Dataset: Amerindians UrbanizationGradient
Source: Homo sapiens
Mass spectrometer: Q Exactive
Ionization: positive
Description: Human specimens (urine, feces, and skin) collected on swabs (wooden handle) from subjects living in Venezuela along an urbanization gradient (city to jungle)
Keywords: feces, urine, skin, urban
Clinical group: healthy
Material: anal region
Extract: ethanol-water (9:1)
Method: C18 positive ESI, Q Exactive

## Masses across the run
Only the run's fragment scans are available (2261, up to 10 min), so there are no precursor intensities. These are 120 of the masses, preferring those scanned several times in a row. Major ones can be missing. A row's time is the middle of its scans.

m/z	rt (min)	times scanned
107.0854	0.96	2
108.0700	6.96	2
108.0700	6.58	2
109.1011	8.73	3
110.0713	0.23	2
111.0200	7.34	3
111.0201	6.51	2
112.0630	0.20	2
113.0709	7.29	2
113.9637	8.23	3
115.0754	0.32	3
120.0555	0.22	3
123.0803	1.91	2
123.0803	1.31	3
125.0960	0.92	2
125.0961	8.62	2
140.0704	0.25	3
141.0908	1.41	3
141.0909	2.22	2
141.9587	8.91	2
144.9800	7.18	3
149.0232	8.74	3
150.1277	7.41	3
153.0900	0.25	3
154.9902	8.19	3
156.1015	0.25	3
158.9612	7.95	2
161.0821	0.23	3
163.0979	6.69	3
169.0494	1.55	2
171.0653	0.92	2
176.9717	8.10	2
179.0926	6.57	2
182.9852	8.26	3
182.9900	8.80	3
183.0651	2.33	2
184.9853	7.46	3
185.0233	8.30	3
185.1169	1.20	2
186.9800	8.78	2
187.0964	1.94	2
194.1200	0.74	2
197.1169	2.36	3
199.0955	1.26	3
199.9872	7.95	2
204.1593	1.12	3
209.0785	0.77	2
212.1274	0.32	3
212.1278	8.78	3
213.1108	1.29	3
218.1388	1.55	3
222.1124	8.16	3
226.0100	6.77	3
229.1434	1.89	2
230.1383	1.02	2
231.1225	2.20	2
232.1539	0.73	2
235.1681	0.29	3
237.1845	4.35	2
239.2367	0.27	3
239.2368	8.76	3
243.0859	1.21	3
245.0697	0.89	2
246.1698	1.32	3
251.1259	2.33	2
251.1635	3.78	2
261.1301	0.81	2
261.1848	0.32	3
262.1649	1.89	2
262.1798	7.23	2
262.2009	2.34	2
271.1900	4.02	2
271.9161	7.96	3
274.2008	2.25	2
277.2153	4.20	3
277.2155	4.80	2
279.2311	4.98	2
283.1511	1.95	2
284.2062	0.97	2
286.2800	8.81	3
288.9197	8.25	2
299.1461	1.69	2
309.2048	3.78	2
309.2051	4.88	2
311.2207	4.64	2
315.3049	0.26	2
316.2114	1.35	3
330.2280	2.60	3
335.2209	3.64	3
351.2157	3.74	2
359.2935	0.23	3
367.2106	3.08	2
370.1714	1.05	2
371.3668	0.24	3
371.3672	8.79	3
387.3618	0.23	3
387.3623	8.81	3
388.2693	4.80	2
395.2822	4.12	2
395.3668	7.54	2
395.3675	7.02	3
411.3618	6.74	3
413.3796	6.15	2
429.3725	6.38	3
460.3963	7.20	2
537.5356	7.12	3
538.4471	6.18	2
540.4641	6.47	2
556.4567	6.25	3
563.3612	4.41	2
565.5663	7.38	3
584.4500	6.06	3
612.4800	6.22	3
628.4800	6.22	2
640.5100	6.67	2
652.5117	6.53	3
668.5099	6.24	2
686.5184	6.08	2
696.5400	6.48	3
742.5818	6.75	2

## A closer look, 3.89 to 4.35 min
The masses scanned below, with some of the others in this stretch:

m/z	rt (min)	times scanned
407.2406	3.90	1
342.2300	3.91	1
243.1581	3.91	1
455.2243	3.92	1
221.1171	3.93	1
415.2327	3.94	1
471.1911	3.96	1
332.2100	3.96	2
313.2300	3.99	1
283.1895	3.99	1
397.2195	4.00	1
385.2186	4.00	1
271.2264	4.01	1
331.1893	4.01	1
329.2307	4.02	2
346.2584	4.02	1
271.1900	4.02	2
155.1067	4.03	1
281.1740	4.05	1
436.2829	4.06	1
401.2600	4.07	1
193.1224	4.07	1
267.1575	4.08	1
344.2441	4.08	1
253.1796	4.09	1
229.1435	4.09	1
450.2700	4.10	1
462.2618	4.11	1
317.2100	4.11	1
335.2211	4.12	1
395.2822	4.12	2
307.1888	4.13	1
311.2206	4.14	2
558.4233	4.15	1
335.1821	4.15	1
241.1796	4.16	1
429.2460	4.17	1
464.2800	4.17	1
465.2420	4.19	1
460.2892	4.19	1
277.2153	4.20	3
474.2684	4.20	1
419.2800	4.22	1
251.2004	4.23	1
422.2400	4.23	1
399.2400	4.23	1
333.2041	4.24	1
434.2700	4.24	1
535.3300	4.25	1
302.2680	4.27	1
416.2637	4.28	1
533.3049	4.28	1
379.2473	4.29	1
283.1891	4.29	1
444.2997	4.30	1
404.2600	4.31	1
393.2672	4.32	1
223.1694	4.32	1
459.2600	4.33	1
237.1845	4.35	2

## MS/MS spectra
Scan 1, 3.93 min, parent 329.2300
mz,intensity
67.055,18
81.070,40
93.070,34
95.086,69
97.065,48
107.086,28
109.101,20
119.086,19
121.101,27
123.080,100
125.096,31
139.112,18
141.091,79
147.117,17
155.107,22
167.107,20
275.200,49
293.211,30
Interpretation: Ion formula C18H33O5+; adduct and structure open. (p = 1.00).
Assigned peaks: 67.055 C5H7+; 81.070 C6H9+; 93.070 C7H9+; 95.086 C7H11+; 97.065 C6H9O+; 107.086 C8H11+; 109.101 C8H13+; 119.086 C9H11+; 139.112 C9H15O+; 141.091 C8H13O2+; 147.117 C11H15+; 155.107 C9H15O2+; 167.107 C10H15O2+; 275.200 C18H27O2+; 293.211 C18H29O3+

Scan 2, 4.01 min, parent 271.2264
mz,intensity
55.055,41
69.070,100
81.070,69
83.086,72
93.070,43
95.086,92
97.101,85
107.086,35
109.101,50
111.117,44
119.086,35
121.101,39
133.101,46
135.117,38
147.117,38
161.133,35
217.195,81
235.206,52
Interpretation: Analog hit: Nephrosteranic acid | CCCCCCCCCCCC1OC(=O)C(C)C1C(=O)O | [M+H]+ | delta -27.9949 | -CO. Likely C16H30O3, observed as [M+H]+. The link is tentative.
Assigned peaks: 55.055 C4H7+; 69.070 C5H9+; 81.070 C6H9+; 83.086 C6H11+; 93.070 C7H9+; 95.086 C7H11+; 97.101 C7H13+; 107.086 C8H11+; 109.101 C8H13+; 119.086 C9H11+; 147.117 C11H15+; 217.195 C16H25+; 235.206 C16H27O+

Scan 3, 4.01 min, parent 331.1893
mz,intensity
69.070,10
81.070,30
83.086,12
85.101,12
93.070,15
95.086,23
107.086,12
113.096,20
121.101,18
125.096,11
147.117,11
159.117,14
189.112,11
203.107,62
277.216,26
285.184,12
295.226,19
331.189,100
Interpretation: Ion formula C20H27O4+; adduct and structure open. (p = 0.98).
Assigned peaks: 69.070 C5H9+; 81.070 C6H9+; 83.086 C6H11+; 85.101 C6H13+; 93.070 C7H9+; 95.086 C7H11+; 107.086 C8H11+; 113.096 C7H13O+; 147.117 C11H15+; 159.117 C12H15+; 189.112 C9H17O4+; 203.107 C13H15O2+; 285.184 C19H25O2+; 331.189 precursor

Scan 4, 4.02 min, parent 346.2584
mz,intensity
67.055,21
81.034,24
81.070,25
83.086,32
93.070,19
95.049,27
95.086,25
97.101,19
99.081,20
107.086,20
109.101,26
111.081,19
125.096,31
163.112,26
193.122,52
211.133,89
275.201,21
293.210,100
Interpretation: Likely formula C18H32O5 ([M+NH4]+, ion C18H36NO5+). (p = 0.98).
Assigned peaks: 67.055 C5H7+; 81.034 C5H5O+; 81.070 C6H9+; 83.086 C6H11+; 93.070 C7H9+; 95.049 C6H7O+; 95.086 C7H11+; 97.101 C7H13+; 99.081 C6H11O+; 107.086 C8H11+; 109.101 C8H13+; 111.081 C7H11O+; 163.112 C11H15O+; 275.201 C18H27O2+; 293.210 C18H29O3+

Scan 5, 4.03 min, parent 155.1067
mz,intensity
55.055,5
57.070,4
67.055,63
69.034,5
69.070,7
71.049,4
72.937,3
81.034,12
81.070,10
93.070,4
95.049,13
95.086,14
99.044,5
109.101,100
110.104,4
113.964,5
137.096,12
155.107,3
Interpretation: Ion formula C9H15O2+; adduct and structure open. (p = 1.00).
Assigned peaks: 55.055 C4H7+; 67.055 C5H7+; 69.034 C4H5O+; 69.070 C5H9+; 71.049 C4H7O+; 81.034 C5H5O+; 81.070 C6H9+; 93.070 C7H9+; 95.049 C6H7O+; 95.086 C7H11+; 99.044 C5H7O2+; 109.101 C8H13+; 137.096 C9H13O+; 155.107 precursor

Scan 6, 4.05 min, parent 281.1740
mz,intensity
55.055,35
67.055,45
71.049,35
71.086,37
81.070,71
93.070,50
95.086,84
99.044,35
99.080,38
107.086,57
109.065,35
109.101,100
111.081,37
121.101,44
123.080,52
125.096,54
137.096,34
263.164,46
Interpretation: Ion formula C16H25O4+; adduct and structure open. (p = 0.98).
Assigned peaks: 55.055 C4H7+; 67.055 C5H7+; 71.049 C4H7O+; 71.086 C5H11+; 81.070 C6H9+; 93.070 C7H9+; 95.086 C7H11+; 99.044 C5H7O2+; 99.080 C6H11O+; 107.086 C8H11+; 109.065 C7H9O+; 109.101 C8H13+; 111.081 C7H11O+; 137.096 C9H13O+; 263.164 C16H23O3+

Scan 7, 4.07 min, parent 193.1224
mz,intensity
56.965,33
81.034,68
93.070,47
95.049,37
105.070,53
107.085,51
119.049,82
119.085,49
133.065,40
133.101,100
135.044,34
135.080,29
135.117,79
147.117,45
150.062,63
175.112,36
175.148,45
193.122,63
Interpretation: Ion formula C12H17O2+; adduct and structure open. (p = 1.00).
Assigned peaks: 81.034 C5H5O+; 93.070 C7H9+; 95.049 C6H7O+; 105.070 C8H9+; 107.085 C8H11+; 119.049 C8H7O+; 119.085 C9H11+; 133.065 C9H9O+; 135.044 C8H7O2+; 135.080 C9H11O+; 147.117 C11H15+; 175.112 C12H15O+; 193.122 precursor

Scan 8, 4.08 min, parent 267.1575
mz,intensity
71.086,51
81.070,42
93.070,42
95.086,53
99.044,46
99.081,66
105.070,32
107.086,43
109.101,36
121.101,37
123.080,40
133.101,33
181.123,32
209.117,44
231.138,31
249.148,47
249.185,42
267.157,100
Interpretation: Ion formula C15H23O4+; adduct and structure open. (p = 1.00).
Assigned peaks: 71.086 C5H11+; 81.070 C6H9+; 93.070 C7H9+; 95.086 C7H11+; 99.044 C5H7O2+; 99.081 C6H11O+; 105.070 C8H9+; 107.086 C8H11+; 109.101 C8H13+; 181.123 C11H17O2+; 209.117 C12H17O3+; 231.138 C15H19O2+; 249.148 C15H21O3+; 267.157 precursor
Ranked candidates: CC1=COC2OC3(C)CCC4C(C)CCC1C24OO3 as [M+H]+ 0.08; Dihydroartemisinin, CC1CCC2C(C)C(O)OC3OC4(C)CCC1C32OO4 as [M+H-H2O]+ 0.06; other 0.86

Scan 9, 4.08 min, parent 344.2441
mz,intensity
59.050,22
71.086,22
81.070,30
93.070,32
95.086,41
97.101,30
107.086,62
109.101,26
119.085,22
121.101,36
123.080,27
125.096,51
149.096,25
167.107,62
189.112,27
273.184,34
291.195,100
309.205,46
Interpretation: Likely formula C18H30O5 ([M+NH4]+, ion C18H34NO5+). (p = 0.97).
Assigned peaks: 59.050 C3H7O+; 71.086 C5H11+; 81.070 C6H9+; 93.070 C7H9+; 95.086 C7H11+; 97.101 C7H13+; 107.086 C8H11+; 109.101 C8H13+; 119.085 C9H11+; 149.096 C10H13O+; 167.107 C10H15O2+; 189.112 C9H17O4+; 273.184 C18H25O2+; 291.195 C18H27O3+; 309.205 C18H29O4+

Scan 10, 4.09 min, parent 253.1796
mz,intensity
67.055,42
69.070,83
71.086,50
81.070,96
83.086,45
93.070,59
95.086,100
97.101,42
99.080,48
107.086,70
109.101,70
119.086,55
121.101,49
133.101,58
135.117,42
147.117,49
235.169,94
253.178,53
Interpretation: Ion formula C15H25O3+; adduct and structure open. (p = 0.99).
Assigned peaks: 67.055 C5H7+; 69.070 C5H9+; 71.086 C5H11+; 81.070 C6H9+; 83.086 C6H11+; 93.070 C7H9+; 95.086 C7H11+; 97.101 C7H13+; 99.080 C6H11O+; 107.086 C8H11+; 109.101 C8H13+; 119.086 C9H11+; 147.117 C11H15+; 235.169 C15H23O2+; 253.178 precursor

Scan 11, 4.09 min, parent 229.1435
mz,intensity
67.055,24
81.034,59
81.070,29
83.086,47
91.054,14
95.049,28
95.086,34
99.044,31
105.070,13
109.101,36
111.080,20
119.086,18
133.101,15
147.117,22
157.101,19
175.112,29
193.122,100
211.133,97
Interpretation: Ion formula C12H21O4+; adduct and structure open. (p = 1.00).
Assigned peaks: 67.055 C5H7+; 81.034 C5H5O+; 81.070 C6H9+; 83.086 C6H11+; 91.054 C7H7+; 95.049 C6H7O+; 95.086 C7H11+; 99.044 C5H7O2+; 105.070 C8H9+; 109.101 C8H13+; 111.080 C7H11O+; 119.086 C9H11+; 147.117 C11H15+; 157.101 C12H13+; 175.112 C12H15O+; 193.122 C12H17O2+; 211.133 C12H19O3+

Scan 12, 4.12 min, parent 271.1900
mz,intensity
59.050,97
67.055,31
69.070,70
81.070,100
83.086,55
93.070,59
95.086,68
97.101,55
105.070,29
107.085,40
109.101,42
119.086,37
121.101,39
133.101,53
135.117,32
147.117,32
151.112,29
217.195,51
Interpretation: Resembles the [M+H]+ spectrum of Nephrosteranic acid (CCCCCCCCCCCC1OC(=O)C(C)C1C(=O)O, m/z 299.2217); the precursor differs by -C2H4. So [M+H]+ of C15H26O4. Probably C2H4 fewer (chain two carbons shorter); the site is not known. The scaffold is a hypothesis.
Assigned peaks: 67.055 C5H7+; 69.070 C5H9+; 81.070 C6H9+; 83.086 C6H11+; 93.070 C7H9+; 95.086 C7H11+; 97.101 C7H13+; 105.070 C8H9+; 107.085 C8H11+; 109.101 C8H13+; 119.086 C9H11+; 147.117 C11H15+; 151.112 C10H15O+

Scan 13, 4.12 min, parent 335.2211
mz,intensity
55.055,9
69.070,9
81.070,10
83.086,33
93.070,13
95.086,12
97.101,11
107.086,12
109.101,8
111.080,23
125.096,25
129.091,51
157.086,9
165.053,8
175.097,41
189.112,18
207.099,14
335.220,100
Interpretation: Best ion formula, uncertain: C20H31O4+. (p = 0.64).
Assigned peaks: 55.055 C4H7+; 69.070 C5H9+; 81.070 C6H9+; 83.086 C6H11+; 93.070 C7H9+; 95.086 C7H11+; 97.101 C7H13+; 107.086 C8H11+; 109.101 C8H13+; 111.080 C7H11O+; 129.091 C7H13O2+; 157.086 C8H13O3+; 175.097 C8H15O4+; 189.112 C9H17O4+; 335.220 precursor

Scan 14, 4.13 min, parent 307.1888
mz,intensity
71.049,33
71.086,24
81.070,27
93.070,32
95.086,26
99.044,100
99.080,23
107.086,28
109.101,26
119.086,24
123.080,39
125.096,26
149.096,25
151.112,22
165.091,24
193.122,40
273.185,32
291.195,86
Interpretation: Ion formula C18H27O4+; adduct and structure open. (p = 0.93).
Assigned peaks: 71.049 C4H7O+; 71.086 C5H11+; 81.070 C6H9+; 93.070 C7H9+; 95.086 C7H11+; 99.044 C5H7O2+; 99.080 C6H11O+; 107.086 C8H11+; 109.101 C8H13+; 119.086 C9H11+; 149.096 C10H13O+; 151.112 C10H15O+; 165.091 C10H13O2+; 193.122 C12H17O2+

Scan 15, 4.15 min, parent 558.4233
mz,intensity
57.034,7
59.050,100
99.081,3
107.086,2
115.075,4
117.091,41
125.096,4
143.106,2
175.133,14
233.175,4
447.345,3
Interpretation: C27H56O10, seen as [M+NH4]+; assigned to PPG (9), CC(O)COC(C)COC(C)COC(C)COC(C)COC(C)COC(C)COC(C)COC(C)CO. (p = 0.91). Likely class: Organooxygen compounds.
Assigned peaks: 57.034 C3H5O+; 59.050 C3H7O+; 117.091 C6H13O2+; 175.133 C9H19O3+; 233.175 C12H25O4+
Ranked candidates for C27H56O10 [M+NH4]+: PPG (9), CC(O)COC(C)COC(C)COC(C)COC(C)COC(C)COC(C)COC(C)COC(C)CO 0.91; other 0.09

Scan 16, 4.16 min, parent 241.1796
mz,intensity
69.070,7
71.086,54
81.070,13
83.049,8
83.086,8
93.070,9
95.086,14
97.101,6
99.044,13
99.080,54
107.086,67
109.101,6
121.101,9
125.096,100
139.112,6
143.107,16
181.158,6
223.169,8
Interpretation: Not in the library, but it fragments like FA 18:3;O offset by -54.0470 = -C4H6. Ion C14H25O3+, neutral C14H24O3. The scaffold is a hypothesis.
Assigned peaks: 69.070 C5H9+; 71.086 C5H11+; 81.070 C6H9+; 83.049 C5H7O+; 83.086 C6H11+; 93.070 C7H9+; 95.086 C7H11+; 97.101 C7H13+; 99.080 C6H11O+; 107.086 C8H11+; 109.101 C8H13+; 223.169 C14H23O2+

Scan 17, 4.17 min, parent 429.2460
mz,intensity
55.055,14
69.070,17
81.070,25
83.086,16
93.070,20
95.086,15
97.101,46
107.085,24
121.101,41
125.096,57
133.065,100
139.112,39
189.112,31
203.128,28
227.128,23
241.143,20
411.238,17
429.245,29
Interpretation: Ion formula C22H37O8+; adduct and structure open. (p = 0.98).
Assigned peaks: 55.055 C4H7+; 69.070 C5H9+; 81.070 C6H9+; 83.086 C6H11+; 93.070 C7H9+; 95.086 C7H11+; 97.101 C7H13+; 107.085 C8H11+; 133.065 C9H9O+; 139.112 C9H15O+; 189.112 C9H17O4+; 203.128 C10H19O4+; 227.128 C12H19O4+; 241.143 C13H21O4+; 411.238 C22H35O7+; 429.245 precursor

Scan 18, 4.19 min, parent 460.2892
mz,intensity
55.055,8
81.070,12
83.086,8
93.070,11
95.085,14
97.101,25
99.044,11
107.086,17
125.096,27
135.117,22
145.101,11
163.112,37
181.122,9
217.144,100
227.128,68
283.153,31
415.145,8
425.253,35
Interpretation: Likely formula C23H38O8 ([M+NH4]+, ion C23H42NO8+). (p = 0.99).
Assigned peaks: 55.055 C4H7+; 81.070 C6H9+; 83.086 C6H11+; 93.070 C7H9+; 95.085 C7H11+; 97.101 C7H13+; 99.044 C5H7O2+; 107.086 C8H11+; 145.101 C11H13+; 163.112 C11H15O+; 181.122 C11H17O2+; 217.144 C11H21O4+; 227.128 C12H19O4+; 283.153 C15H23O5+; 425.253 C23H37O7+

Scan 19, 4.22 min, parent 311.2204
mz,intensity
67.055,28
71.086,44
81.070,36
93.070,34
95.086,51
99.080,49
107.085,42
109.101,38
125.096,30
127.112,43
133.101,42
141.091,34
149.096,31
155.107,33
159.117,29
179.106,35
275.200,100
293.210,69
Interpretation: Ion formula C18H31O4+; adduct and structure open. (p = 1.00).
Assigned peaks: 67.055 C5H7+; 71.086 C5H11+; 81.070 C6H9+; 93.070 C7H9+; 95.086 C7H11+; 99.080 C6H11O+; 107.085 C8H11+; 109.101 C8H13+; 127.112 C8H15O+; 141.091 C8H13O2+; 149.096 C10H13O+; 155.107 C9H15O2+; 159.117 C12H15+; 179.106 C11H15O2+; 275.200 C18H27O2+; 293.210 C18H29O3+

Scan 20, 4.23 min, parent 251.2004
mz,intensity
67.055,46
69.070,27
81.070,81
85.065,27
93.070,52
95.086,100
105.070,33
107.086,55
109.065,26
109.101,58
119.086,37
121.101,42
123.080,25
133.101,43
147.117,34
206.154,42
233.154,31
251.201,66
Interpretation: Ion formula C16H27O2+; adduct and structure open. (p = 1.00).
Assigned peaks: 67.055 C5H7+; 69.070 C5H9+; 81.070 C6H9+; 85.065 C5H9O+; 93.070 C7H9+; 95.086 C7H11+; 105.070 C8H9+; 107.086 C8H11+; 109.065 C7H9O+; 109.101 C8H13+; 119.086 C9H11+; 147.117 C11H15+; 251.201 precursor

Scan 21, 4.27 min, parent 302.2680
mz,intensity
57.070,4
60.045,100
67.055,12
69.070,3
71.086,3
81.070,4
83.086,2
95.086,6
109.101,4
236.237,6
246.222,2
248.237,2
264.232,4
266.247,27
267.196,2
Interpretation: Ion formula C17H36NO3+; adduct and structure open. (p = 1.00).
Assigned peaks: 60.045 C2H6NO+; 67.055 C5H7+; 81.070 C6H9+; 95.086 C7H11+; 236.237 C16H30N+; 266.247 C17H32NO+

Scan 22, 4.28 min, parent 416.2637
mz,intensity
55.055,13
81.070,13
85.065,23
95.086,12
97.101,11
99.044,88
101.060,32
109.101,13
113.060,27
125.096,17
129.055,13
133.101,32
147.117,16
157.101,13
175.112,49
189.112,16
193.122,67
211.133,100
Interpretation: Likely formula C21H34O7 ([M+NH4]+, ion C21H38NO7+). (p = 0.97).
Assigned peaks: 55.055 C4H7+; 81.070 C6H9+; 85.065 C5H9O+; 95.086 C7H11+; 97.101 C7H13+; 99.044 C5H7O2+; 101.060 C5H9O2+; 109.101 C8H13+; 113.060 C6H9O2+; 129.055 C6H9O3+; 147.117 C11H15+; 157.101 C12H13+; 175.112 C12H15O+; 189.112 C9H17O4+; 193.122 C12H17O2+; 211.133 C12H19O3+

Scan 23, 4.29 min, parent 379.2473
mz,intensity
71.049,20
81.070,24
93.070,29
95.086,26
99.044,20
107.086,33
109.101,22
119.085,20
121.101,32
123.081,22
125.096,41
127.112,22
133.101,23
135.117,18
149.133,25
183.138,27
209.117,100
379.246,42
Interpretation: Ion formula C22H35O5+; adduct and structure open. (p = 1.00).
Assigned peaks: 71.049 C4H7O+; 81.070 C6H9+; 93.070 C7H9+; 95.086 C7H11+; 99.044 C5H7O2+; 107.086 C8H11+; 109.101 C8H13+; 119.085 C9H11+; 127.112 C8H15O+; 149.133 C11H17+; 183.138 C11H19O2+; 209.117 C12H17O3+; 379.246 precursor

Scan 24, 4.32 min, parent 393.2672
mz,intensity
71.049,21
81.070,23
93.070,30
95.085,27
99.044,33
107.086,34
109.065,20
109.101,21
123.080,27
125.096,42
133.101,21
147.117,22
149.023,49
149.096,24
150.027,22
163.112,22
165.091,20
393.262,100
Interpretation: Candidate ion formulas, none certain: C20H41O5S+ 0.88. The first would be C20H40O5S as [M+H]+. Assuming C20H41O5S+: assigned ions: 165.091 C10H13O2+, 163.112 C11H15O+, 149.096 C10H13O+, 147.117 C11H15+, 109.101 C8H13+, 109.065 C7H9O+, 107.086 C8H11+, 99.044 C5H7O2+, 95.085 C7H11+, 93.070 C7H9+, 81.070 C6H9+, 71.049 C4H7O+.

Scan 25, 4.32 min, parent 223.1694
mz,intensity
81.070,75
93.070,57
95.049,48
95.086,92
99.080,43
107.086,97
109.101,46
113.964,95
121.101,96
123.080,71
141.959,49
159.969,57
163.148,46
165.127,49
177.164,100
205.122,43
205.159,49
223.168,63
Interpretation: Ion formula C14H23O2+; adduct and structure open. (p = 1.00).
Assigned peaks: 81.070 C6H9+; 93.070 C7H9+; 95.049 C6H7O+; 95.086 C7H11+; 99.080 C6H11O+; 107.086 C8H11+; 109.101 C8H13+; 163.148 C12H19+; 165.127 C11H17O+; 177.164 C13H21+; 205.159 C14H21O+; 223.168 precursor

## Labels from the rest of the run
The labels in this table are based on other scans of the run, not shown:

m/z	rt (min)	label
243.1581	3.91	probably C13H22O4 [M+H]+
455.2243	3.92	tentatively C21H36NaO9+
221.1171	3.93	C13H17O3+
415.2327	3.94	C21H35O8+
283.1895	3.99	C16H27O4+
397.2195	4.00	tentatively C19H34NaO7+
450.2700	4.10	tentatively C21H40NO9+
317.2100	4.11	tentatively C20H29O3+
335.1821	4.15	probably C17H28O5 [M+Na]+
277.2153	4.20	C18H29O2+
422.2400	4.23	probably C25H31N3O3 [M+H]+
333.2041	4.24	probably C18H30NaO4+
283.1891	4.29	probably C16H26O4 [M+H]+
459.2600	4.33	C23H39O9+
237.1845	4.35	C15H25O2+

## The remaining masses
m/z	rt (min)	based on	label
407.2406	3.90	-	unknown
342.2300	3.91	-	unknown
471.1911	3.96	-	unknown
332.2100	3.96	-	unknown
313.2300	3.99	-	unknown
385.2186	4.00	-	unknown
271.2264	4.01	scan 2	probably C16H30O3 [M+H]+
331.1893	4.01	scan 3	C20H27O4+
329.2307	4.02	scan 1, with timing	probably [M+H]+ of the molecule that gives 346.2584 (C18H32O5)
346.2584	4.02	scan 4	probably C18H32O5 [M+NH4]+
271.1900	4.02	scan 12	probably C15H26O4 [M+H]+
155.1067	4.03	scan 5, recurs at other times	C9H15O2+ (perhaps background, or a peak's tail)
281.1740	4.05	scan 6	C16H25O4+
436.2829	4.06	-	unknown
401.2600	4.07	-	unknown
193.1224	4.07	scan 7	C12H17O2+
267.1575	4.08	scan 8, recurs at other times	C15H23O4+ (perhaps background, or a peak's tail)
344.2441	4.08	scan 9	probably C18H30O5 [M+NH4]+
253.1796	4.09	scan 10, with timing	probably [M+H-H2O]+ of the molecule that gives 271.1900 (C15H26O4)
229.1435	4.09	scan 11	C12H21O4+
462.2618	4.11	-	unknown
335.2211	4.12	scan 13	tentatively C20H31O4+
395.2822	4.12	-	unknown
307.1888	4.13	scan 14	C18H27O4+
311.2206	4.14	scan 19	C18H31O4+
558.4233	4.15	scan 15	PPG (9), C27H56O10 [M+NH4]+, usually a lab contaminant
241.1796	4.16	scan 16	C14H25O3+
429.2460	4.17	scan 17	C22H37O8+
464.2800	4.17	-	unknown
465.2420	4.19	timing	probably [M+Na]+ of the molecule that gives 460.2892 (C23H38O8)
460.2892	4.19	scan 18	probably C23H38O8 [M+NH4]+
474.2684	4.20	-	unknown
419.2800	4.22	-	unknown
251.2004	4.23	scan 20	C16H27O2+
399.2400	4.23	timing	probably [M+H]+ of the molecule that gives 416.2637 (C21H34O7)
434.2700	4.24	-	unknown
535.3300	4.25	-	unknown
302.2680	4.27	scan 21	C17H36NO3+
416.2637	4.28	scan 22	probably C21H34O7 [M+NH4]+
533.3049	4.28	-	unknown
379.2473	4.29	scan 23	C22H35O5+
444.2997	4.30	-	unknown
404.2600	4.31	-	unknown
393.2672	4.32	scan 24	unknown
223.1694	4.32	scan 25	C14H23O2+

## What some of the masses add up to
- At 4.02 min, 2 masses probably come from one molecule, C18H32O5: 346.2584 [M+NH4]+ and 329.2307 [M+H]+.
- At 4.02 min, 2 masses probably come from one molecule, C15H26O4: 271.1900 [M+H]+ and 253.1796 [M+H-H2O]+.
- At 4.19 min, 2 masses probably come from one molecule, C23H38O8: 460.2892 [M+NH4]+ and 465.2420 [M+Na]+.
- At 4.28 min, 2 masses probably come from one molecule, C21H34O7: 416.2637 [M+NH4]+ and 399.2400 [M+H]+.